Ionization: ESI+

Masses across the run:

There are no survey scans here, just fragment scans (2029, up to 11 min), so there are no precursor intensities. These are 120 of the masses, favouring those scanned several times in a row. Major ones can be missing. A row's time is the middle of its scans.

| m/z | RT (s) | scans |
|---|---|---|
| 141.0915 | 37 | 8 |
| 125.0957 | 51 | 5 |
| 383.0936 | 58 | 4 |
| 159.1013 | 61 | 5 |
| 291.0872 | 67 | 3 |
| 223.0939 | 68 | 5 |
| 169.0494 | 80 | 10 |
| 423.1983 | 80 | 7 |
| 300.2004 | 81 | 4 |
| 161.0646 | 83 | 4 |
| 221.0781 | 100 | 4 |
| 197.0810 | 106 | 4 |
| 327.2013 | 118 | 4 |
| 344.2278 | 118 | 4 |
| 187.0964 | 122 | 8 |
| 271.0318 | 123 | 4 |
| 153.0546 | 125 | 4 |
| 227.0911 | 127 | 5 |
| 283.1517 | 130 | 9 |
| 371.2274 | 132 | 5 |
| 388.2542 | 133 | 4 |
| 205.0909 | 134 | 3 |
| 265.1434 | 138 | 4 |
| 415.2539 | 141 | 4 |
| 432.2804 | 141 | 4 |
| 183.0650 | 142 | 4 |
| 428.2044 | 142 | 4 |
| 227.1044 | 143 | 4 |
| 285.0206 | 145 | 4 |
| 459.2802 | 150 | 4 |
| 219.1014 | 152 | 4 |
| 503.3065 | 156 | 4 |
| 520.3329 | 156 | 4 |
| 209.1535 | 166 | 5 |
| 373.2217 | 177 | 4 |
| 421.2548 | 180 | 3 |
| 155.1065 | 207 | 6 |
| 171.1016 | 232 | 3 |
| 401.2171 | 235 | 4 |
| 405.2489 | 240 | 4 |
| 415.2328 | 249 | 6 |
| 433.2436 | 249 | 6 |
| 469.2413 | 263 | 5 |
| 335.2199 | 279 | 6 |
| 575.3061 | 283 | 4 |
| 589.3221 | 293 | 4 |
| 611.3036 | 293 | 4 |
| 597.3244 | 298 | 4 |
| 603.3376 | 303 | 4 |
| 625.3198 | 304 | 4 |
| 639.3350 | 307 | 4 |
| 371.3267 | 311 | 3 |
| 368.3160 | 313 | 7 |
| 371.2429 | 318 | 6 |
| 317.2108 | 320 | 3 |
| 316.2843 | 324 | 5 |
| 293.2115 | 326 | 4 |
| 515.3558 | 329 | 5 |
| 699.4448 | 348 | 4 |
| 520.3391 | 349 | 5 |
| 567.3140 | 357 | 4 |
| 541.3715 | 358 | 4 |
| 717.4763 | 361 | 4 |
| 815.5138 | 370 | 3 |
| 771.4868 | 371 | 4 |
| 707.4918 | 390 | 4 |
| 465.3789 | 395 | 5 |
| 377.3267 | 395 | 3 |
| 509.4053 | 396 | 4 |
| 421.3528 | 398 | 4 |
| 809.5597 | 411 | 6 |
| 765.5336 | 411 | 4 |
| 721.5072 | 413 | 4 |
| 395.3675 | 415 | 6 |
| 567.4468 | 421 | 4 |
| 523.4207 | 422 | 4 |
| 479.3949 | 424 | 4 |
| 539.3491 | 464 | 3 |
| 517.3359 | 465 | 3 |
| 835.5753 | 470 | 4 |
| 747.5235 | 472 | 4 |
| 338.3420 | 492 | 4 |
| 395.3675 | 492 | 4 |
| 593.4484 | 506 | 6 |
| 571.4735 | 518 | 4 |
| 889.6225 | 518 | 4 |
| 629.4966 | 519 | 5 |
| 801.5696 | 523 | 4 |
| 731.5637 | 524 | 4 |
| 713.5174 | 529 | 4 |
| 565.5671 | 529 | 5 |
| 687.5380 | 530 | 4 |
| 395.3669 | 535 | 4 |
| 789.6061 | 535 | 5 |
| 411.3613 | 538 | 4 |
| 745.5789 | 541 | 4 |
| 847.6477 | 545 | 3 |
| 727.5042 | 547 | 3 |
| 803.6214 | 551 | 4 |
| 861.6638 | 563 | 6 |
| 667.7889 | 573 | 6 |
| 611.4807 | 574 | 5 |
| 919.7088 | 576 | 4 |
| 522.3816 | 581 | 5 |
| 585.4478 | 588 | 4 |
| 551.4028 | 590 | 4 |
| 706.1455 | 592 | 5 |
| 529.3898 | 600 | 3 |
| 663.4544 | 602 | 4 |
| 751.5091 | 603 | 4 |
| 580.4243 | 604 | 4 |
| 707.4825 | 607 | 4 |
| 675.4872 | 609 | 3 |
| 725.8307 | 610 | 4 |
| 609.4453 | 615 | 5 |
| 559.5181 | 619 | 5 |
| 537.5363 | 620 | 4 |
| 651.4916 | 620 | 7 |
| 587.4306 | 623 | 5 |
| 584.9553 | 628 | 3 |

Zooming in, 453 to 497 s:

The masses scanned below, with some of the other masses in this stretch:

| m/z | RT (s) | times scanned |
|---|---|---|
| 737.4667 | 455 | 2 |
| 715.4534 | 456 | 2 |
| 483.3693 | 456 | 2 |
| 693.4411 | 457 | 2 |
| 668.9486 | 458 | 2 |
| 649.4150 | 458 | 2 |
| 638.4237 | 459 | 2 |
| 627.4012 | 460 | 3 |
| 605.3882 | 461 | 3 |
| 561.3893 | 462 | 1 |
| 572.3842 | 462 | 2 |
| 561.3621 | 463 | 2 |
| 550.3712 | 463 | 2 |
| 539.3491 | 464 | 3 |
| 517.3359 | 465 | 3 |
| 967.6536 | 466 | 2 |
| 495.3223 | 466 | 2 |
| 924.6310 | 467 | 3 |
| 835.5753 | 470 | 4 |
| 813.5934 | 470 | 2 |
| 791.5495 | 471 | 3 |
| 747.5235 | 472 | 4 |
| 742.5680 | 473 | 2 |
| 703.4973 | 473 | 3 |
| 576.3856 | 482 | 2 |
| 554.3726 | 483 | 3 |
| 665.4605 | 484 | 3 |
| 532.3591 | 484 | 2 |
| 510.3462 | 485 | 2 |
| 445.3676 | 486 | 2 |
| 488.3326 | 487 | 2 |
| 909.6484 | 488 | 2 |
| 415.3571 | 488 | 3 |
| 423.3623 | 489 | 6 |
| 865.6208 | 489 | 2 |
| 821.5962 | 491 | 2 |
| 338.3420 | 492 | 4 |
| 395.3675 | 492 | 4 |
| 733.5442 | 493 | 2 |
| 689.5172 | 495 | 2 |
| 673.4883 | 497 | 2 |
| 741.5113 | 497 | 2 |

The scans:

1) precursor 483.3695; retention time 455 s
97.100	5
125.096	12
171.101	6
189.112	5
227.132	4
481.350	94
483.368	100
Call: Ion formula probably C28H51O6+. A better scan would help confirm this.

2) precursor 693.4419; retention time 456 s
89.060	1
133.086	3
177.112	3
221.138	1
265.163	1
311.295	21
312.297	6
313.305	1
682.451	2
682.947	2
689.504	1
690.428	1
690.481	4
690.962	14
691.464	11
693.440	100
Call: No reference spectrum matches. No confident formula. Small ions: 133.086 C6H13O3+, 89.060 C4H9O2+.

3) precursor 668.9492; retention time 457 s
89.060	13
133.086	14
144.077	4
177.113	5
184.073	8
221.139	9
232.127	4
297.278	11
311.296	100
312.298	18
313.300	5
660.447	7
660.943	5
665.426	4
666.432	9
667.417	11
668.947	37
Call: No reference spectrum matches. No confident formula. Small ions: 133.086 C6H13O3+, 89.060 C4H9O2+.

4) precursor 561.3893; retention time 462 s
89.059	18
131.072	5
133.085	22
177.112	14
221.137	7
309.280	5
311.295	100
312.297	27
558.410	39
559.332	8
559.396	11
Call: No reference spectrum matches. No confident formula. Small ions: 133.085 C6H13O3+, 89.059 C4H9O2+.

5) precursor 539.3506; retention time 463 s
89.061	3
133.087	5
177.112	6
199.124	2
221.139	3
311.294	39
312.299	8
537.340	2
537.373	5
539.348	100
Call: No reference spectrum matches. Formula candidates: C30H52O6P+, score 0.08.

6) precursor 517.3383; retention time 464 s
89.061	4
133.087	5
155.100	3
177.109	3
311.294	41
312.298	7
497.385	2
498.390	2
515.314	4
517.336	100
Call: Ion formula probably C27H49O9+. A better scan would help confirm this.
Peak formulas, by exact mass: 517.336 C27H49O9+ (precursor) | 311.294 C20H39O2+

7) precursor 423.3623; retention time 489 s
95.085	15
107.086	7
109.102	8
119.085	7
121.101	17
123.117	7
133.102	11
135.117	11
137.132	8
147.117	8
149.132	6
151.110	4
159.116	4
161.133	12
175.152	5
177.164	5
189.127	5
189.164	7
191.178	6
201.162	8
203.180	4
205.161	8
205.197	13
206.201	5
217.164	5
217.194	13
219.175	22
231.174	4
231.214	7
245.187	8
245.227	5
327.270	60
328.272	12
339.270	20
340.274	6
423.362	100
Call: Likely formula C30H46O ([M+H]+, ion C30H47O+).
Peak formulas, by exact mass: 423.362 C30H47O+ (precursor) | 231.174 C16H23O+ | 219.175 C15H23O+ | 217.194 C16H25+ | 203.180 C15H23+ | 191.178 C14H23+ | 189.164 C14H21+ | 189.127 C13H17O+ | 177.164 C13H21+ | 161.133 C12H17+ | 159.116 C12H15+ | 149.132 C11H17+ | 147.117 C11H15+ | 137.132 C10H17+ | 135.117 C10H15+ | 133.102 C10H13+ | 123.117 C9H15+ | 121.101 C9H13+ | 119.085 C9H11+ | 109.102 C8H13+ | 107.086 C8H11+ | 95.085 C7H11+

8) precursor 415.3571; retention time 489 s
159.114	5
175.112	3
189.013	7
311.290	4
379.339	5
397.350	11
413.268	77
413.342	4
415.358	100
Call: Ion formula probably C28H47O2+. A better scan would help confirm this.

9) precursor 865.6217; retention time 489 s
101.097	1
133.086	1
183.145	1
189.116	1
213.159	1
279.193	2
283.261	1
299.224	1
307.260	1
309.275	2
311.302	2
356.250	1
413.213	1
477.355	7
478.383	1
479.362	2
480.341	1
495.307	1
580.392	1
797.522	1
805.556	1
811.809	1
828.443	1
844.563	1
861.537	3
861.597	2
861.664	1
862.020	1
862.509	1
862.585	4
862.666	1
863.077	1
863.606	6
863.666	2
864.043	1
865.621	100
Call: Ion formula probably C44H90NaO14+. This ion alone may not settle the call.

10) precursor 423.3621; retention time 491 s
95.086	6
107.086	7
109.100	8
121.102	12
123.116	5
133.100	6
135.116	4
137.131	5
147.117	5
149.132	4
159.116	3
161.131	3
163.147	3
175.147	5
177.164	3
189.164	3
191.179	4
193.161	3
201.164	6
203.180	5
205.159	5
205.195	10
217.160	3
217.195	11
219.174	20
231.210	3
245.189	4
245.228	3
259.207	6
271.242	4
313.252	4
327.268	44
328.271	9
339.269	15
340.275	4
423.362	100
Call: Likely formula C30H46O ([M+H]+, ion C30H47O+).
Peak formulas, by exact mass: 423.362 C30H47O+ (precursor) | 339.269 C24H35O+ loss of C6H12 | 327.268 C23H35O+ loss of C7H12 | 313.252 C22H33O+ | 271.242 C20H31+ | 245.189 C17H25O+ | 231.210 C17H27+ | 219.174 C15H23O+ | 217.195 C16H25+ | 205.195 C15H25+ | 205.159 C14H21O+ | 203.180 C15H23+ | 201.164 C15H21+ | 191.179 C14H23+ | 189.164 C14H21+ | 177.164 C13H21+ | 175.147 C13H19+ | 163.147 C12H19+ | 159.116 C12H15+ | 149.132 C11H17+ | 147.117 C11H15+ | 133.100 C10H13+ | 123.116 C9H15+ | 121.102 C9H13+ | 109.100 C8H13+ | 107.086 C8H11+ | 95.086 C7H11+

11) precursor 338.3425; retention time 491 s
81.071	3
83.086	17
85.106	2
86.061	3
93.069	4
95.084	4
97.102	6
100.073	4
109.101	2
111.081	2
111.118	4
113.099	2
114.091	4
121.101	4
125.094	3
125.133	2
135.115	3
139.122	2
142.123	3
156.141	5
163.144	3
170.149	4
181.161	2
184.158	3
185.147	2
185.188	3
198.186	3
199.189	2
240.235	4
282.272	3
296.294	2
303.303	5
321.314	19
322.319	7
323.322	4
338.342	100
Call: Composition C22H44NO+; not identified further. A better scan would help confirm this.

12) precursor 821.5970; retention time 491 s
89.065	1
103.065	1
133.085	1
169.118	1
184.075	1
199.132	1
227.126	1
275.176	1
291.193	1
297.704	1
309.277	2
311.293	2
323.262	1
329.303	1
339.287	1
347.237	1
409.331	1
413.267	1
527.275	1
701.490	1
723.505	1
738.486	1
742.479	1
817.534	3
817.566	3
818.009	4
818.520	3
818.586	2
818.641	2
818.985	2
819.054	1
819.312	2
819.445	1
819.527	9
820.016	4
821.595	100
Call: Ion formula probably C42H86NaO13+. This ion alone may not settle the call.

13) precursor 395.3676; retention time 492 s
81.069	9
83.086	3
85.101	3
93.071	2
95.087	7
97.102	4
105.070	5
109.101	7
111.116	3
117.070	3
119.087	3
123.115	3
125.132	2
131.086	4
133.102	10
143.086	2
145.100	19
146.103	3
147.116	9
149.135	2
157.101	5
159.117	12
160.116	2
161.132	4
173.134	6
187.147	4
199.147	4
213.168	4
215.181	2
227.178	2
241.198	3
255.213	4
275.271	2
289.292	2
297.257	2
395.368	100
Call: Ion formula probably C29H47+.
Structure candidates, most likely first: Ikshusterol, CCC(CCC(C)C1CCC2C3C(O)C=C4CC(O)CCC4(C)C3CCC12C)C(C)C as [M+H-2H2O]+ 0.19 | Stigmast-4-ene-3,6-diol, CCC(CCC(C)C1CCC2C3CC(O)C4=CC(O)CCC4(C)C3CCC12C)C(C)C as [M+H-2H2O]+ 0.04 | CCC(CCC(C)C1CCC2C3C=CC4=CC=CCC4(C)C3CCC12C)C(C)C as [M+H]+ 0.04 | none of these 0.73
Peak formulas, by exact mass: 395.368 C29H47+ (precursor) | 297.257 C22H33+ loss of C7H14 | 199.147 C15H19+ | 161.132 C12H17+ | 159.117 C12H15+ | 157.101 C12H13+ | 147.116 C11H15+ | 143.086 C11H11+ | 133.102 C10H13+ | 131.086 C10H11+ | 125.132 C9H17+ | 117.070 C9H9+ | 111.116 C8H15+ | 109.101 C8H13+ | 105.070 C8H9+ | 85.101 C6H13+ | 83.086 C6H11+ | 81.069 C6H9+

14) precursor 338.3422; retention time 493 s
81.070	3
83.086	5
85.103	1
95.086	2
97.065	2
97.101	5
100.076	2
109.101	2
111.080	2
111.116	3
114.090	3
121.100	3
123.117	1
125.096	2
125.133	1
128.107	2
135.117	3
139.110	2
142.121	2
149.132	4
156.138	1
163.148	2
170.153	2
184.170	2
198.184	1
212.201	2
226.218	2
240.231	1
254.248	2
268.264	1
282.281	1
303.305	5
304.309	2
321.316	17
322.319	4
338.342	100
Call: Tentatively the lipid FA 22:1 amide (C22H43NO, [M+H]+).
Peak formulas, by exact mass: 338.342 C22H44NO+ (precursor) | 303.305 C22H39+ loss of H2O + NH3 | 254.248 C16H32NO+ loss of C6H12 | 240.231 C15H30NO+ loss of C7H14 | 212.201 C13H26NO+ | 184.170 C11H22NO+ | 170.153 C10H20NO+ | 163.148 C12H19+ | 156.138 C9H18NO+ | 149.132 C11H17+ | 135.117 C10H15+ | 128.107 C7H14NO+ | 125.133 C9H17+ | 125.096 C8H13O+ | 123.117 C9H15+ | 111.116 C8H15+ | 111.080 C7H11O+ | 109.101 C8H13+ | 100.076 C5H10NO+ | 97.101 C7H13+ | 97.065 C6H9O+ | 95.086 C7H11+ | 83.086 C6H11+ | 81.070 C6H9+

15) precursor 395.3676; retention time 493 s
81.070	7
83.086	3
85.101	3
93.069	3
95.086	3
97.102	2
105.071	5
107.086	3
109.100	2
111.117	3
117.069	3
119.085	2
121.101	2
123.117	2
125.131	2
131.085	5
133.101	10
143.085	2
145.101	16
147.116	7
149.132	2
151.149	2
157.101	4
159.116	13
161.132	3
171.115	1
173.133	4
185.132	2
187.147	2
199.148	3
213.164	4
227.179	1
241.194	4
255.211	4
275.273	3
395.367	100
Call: Ion formula probably C29H47+.
Structure candidates, most likely first: Ikshusterol, CCC(CCC(C)C1CCC2C3C(O)C=C4CC(O)CCC4(C)C3CCC12C)C(C)C as [M+H-2H2O]+ 0.19 | Stigmast-4-ene-3,6-diol, CCC(CCC(C)C1CCC2C3CC(O)C4=CC(O)CCC4(C)C3CCC12C)C(C)C as [M+H-2H2O]+ 0.04 | CCC(CCC(C)C1CCC2C3C=CC4=CC=CCC4(C)C3CCC12C)C(C)C as [M+H]+ 0.04 | none of these 0.73
Peak formulas, by exact mass: 395.367 C29H47+ (precursor) | 275.273 C20H35+ | 255.211 C19H27+ | 227.179 C17H23+ | 213.164 C16H21+ | 199.148 C15H19+ | 187.147 C14H19+ | 185.132 C14H17+ | 173.133 C13H17+ | 161.132 C12H17+ | 159.116 C12H15+ | 157.101 C12H13+ | 149.132 C11H17+ | 147.116 C11H15+ | 145.101 C11H13+ | 143.085 C11H11+ | 133.101 C10H13+ | 131.085 C10H11+ | 125.131 C9H17+ | 123.117 C9H15+ | 121.101 C9H13+ | 119.085 C9H11+ | 117.069 C9H9+ | 111.117 C8H15+ | 107.086 C8H11+ | 105.071 C8H9+ | 95.086 C7H11+ | 93.069 C7H9+ | 85.101 C6H13+ | 83.086 C6H11+ | 81.070 C6H9+

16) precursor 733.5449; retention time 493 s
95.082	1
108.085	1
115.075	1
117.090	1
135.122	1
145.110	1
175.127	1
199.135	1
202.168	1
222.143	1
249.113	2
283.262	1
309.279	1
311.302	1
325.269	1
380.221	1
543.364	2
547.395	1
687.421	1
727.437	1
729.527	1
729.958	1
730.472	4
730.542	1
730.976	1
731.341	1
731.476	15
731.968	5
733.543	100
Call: Ion formula probably C38H78NaO11+. This ion alone may not settle the call.

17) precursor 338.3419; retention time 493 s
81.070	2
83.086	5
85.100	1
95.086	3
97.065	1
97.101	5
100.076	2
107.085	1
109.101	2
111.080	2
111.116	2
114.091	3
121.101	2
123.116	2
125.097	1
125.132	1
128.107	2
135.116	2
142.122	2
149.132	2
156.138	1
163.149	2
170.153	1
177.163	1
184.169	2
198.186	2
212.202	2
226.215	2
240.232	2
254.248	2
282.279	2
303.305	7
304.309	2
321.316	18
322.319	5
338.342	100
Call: Tentatively the lipid FA 22:1 amide (C22H43NO, [M+H]+).
Peak formulas, by exact mass: 338.342 C22H44NO+ (precursor) | 321.316 C22H41O+ loss of NH3 | 303.305 C22H39+ loss of H2O + NH3 | 282.279 C18H36NO+ loss of C4H8 | 254.248 C16H32NO+ loss of C6H12 | 240.232 C15H30NO+ loss of C7H14 | 226.215 C14H28NO+ | 198.186 C12H24NO+ | 184.169 C11H22NO+ | 170.153 C10H20NO+ | 163.149 C12H19+ | 156.138 C9H18NO+ | 149.132 C11H17+ | 142.122 C8H16NO+ | 135.116 C10H15+ | 128.107 C7H14NO+ | 125.132 C9H17+ | 125.097 C8H13O+ | 123.116 C9H15+ | 121.101 C9H13+ | 114.091 C6H12NO+ | 111.116 C8H15+ | 111.080 C7H11O+ | 109.101 C8H13+ | 107.085 C8H11+ | 100.076 C5H10NO+ | 97.101 C7H13+ | 97.065 C6H9O+ | 95.086 C7H11+ | 85.100 C6H13+ | 83.086 C6H11+ | 81.070 C6H9+

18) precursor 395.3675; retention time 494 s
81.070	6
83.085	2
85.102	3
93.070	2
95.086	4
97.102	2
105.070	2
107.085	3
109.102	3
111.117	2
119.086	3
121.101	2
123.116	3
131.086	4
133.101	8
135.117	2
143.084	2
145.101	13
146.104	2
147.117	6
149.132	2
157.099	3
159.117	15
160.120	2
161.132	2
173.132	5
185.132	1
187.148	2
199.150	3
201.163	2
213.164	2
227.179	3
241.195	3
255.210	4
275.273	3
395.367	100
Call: Ion formula probably C29H47+. Class: Steroids and steroid derivatives.
Structure candidates, most likely first: Ikshusterol, CCC(CCC(C)C1CCC2C3C(O)C=C4CC(O)CCC4(C)C3CCC12C)C(C)C as [M+H-2H2O]+ 0.19 | Stigmast-4-ene-3,6-diol, CCC(CCC(C)C1CCC2C3CC(O)C4=CC(O)CCC4(C)C3CCC12C)C(C)C as [M+H-2H2O]+ 0.04 | CCC(CCC(C)C1CCC2C3C=CC4=CC=CCC4(C)C3CCC12C)C(C)C as [M+H]+ 0.04 | none of these 0.73
Peak formulas, by exact mass: 395.367 C29H47+ (precursor) | 275.273 C20H35+ | 255.210 C19H27+ | 241.195 C18H25+ | 227.179 C17H23+ | 213.164 C16H21+ | 201.163 C15H21+ | 187.148 C14H19+ | 185.132 C14H17+ | 173.132 C13H17+ | 161.132 C12H17+ | 159.117 C12H15+ | 149.132 C11H17+ | 147.117 C11H15+ | 145.101 C11H13+ | 135.117 C10H15+ | 133.101 C10H13+ | 131.086 C10H11+ | 123.116 C9H15+ | 121.101 C9H13+ | 119.086 C9H11+ | 111.117 C8H15+ | 109.102 C8H13+ | 107.085 C8H11+ | 105.070 C8H9+ | 95.086 C7H11+ | 93.070 C7H9+ | 85.102 C6H13+ | 83.085 C6H11+ | 81.070 C6H9+

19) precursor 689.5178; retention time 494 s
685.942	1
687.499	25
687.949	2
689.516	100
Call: Ion formula probably C36H74NaO10+. This ion alone may not settle the call.

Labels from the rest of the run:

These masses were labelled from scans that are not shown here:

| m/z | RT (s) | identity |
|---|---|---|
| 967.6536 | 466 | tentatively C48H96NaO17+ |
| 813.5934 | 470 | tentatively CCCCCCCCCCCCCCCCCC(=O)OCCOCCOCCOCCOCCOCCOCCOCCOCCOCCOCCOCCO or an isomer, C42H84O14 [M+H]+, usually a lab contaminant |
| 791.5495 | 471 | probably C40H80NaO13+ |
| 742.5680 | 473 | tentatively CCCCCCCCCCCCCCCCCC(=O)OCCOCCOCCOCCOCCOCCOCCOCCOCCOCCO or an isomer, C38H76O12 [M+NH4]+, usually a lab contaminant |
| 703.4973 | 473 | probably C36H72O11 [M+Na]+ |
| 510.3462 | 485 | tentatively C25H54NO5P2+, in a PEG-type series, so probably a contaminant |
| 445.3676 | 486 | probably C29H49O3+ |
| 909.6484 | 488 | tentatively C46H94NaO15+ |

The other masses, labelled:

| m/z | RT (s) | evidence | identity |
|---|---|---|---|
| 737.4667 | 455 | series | likely an ethoxylated polymer, one of a series with steps of C2H4O |
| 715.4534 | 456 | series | likely an ethoxylated polymer, one of a series with steps of C2H4O |
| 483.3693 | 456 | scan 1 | tentatively C28H51O6+ |
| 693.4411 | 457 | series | likely an ethoxylated polymer, one of a series with steps of C2H4O |
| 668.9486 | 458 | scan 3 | unassigned |
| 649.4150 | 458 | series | likely an ethoxylated polymer, one of a series with steps of C2H4O |
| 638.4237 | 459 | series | likely an ethoxylated polymer, one of a series with steps of C2H4O |
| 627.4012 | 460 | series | likely an ethoxylated polymer, one of a series with steps of C2H4O |
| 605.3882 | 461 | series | likely an ethoxylated polymer, one of a series with steps of C2H4O |
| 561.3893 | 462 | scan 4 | unassigned |
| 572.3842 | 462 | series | likely an ethoxylated polymer, one of a series with steps of C2H4O |
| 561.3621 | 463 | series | likely an ethoxylated polymer, one of a series with steps of C2H4O |
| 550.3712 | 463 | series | likely an ethoxylated polymer, one of a series with steps of C2H4O |
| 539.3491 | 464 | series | likely an ethoxylated polymer, one of a series with steps of C2H4O |
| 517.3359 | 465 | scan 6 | tentatively C27H49O9+, in a PEG-type series, so probably a contaminant |
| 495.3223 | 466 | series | likely an ethoxylated polymer, one of a series with steps of C2H4O |
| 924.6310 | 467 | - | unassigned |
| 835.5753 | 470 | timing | probably [M+Na]+ of the molecule that gives 813.5934 (C42H84O14), usually a lab contaminant |
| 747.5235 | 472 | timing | probably [M+Na]+ of the molecule that gives 742.5680 (C38H76O12), usually a lab contaminant |
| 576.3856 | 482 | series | likely an ethoxylated polymer, one of a series with steps of C2H4O |
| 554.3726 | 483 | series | likely an ethoxylated polymer, one of a series with steps of C2H4O |
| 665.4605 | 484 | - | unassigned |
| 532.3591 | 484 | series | likely an ethoxylated polymer, one of a series with steps of C2H4O |
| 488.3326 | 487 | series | likely an ethoxylated polymer, one of a series with steps of C2H4O |
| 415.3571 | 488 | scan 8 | tentatively C28H47O2+ |
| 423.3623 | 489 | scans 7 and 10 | probably C30H46O [M+H]+ |
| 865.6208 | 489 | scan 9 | tentatively C44H90NaO14+ |
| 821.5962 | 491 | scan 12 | tentatively C42H86NaO13+ |
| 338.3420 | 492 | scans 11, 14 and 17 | tentatively FA 22:1 amide, C22H43NO [M+H]+, usually a lab contaminant |
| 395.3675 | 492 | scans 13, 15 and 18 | tentatively C29H47+ |
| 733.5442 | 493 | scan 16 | tentatively C38H78NaO11+ |
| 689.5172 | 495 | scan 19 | tentatively C36H74NaO10+ |
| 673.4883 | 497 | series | likely an ethoxylated polymer, one of a series with steps of C2H4O |
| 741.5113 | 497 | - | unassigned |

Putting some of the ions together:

- At 470 s, 2 masses probably come from one molecule, tentatively CCCCCCCCCCCCCCCCCC(=O)OCCOCCOCCOCCOCCOCCOCCOCCOCCOCCOCCOCCO or an isomer (C42H84O14), usually a lab contaminant: 813.5934 [M+H]+ and 835.5753 [M+Na]+.
- At 473 s, 2 masses probably come from one molecule, tentatively CCCCCCCCCCCCCCCCCC(=O)OCCOCCOCCOCCOCCOCCOCCOCCOCCOCCO or an isomer (C38H76O12), usually a lab contaminant: 742.5680 [M+NH4]+ and 747.5235 [M+Na]+.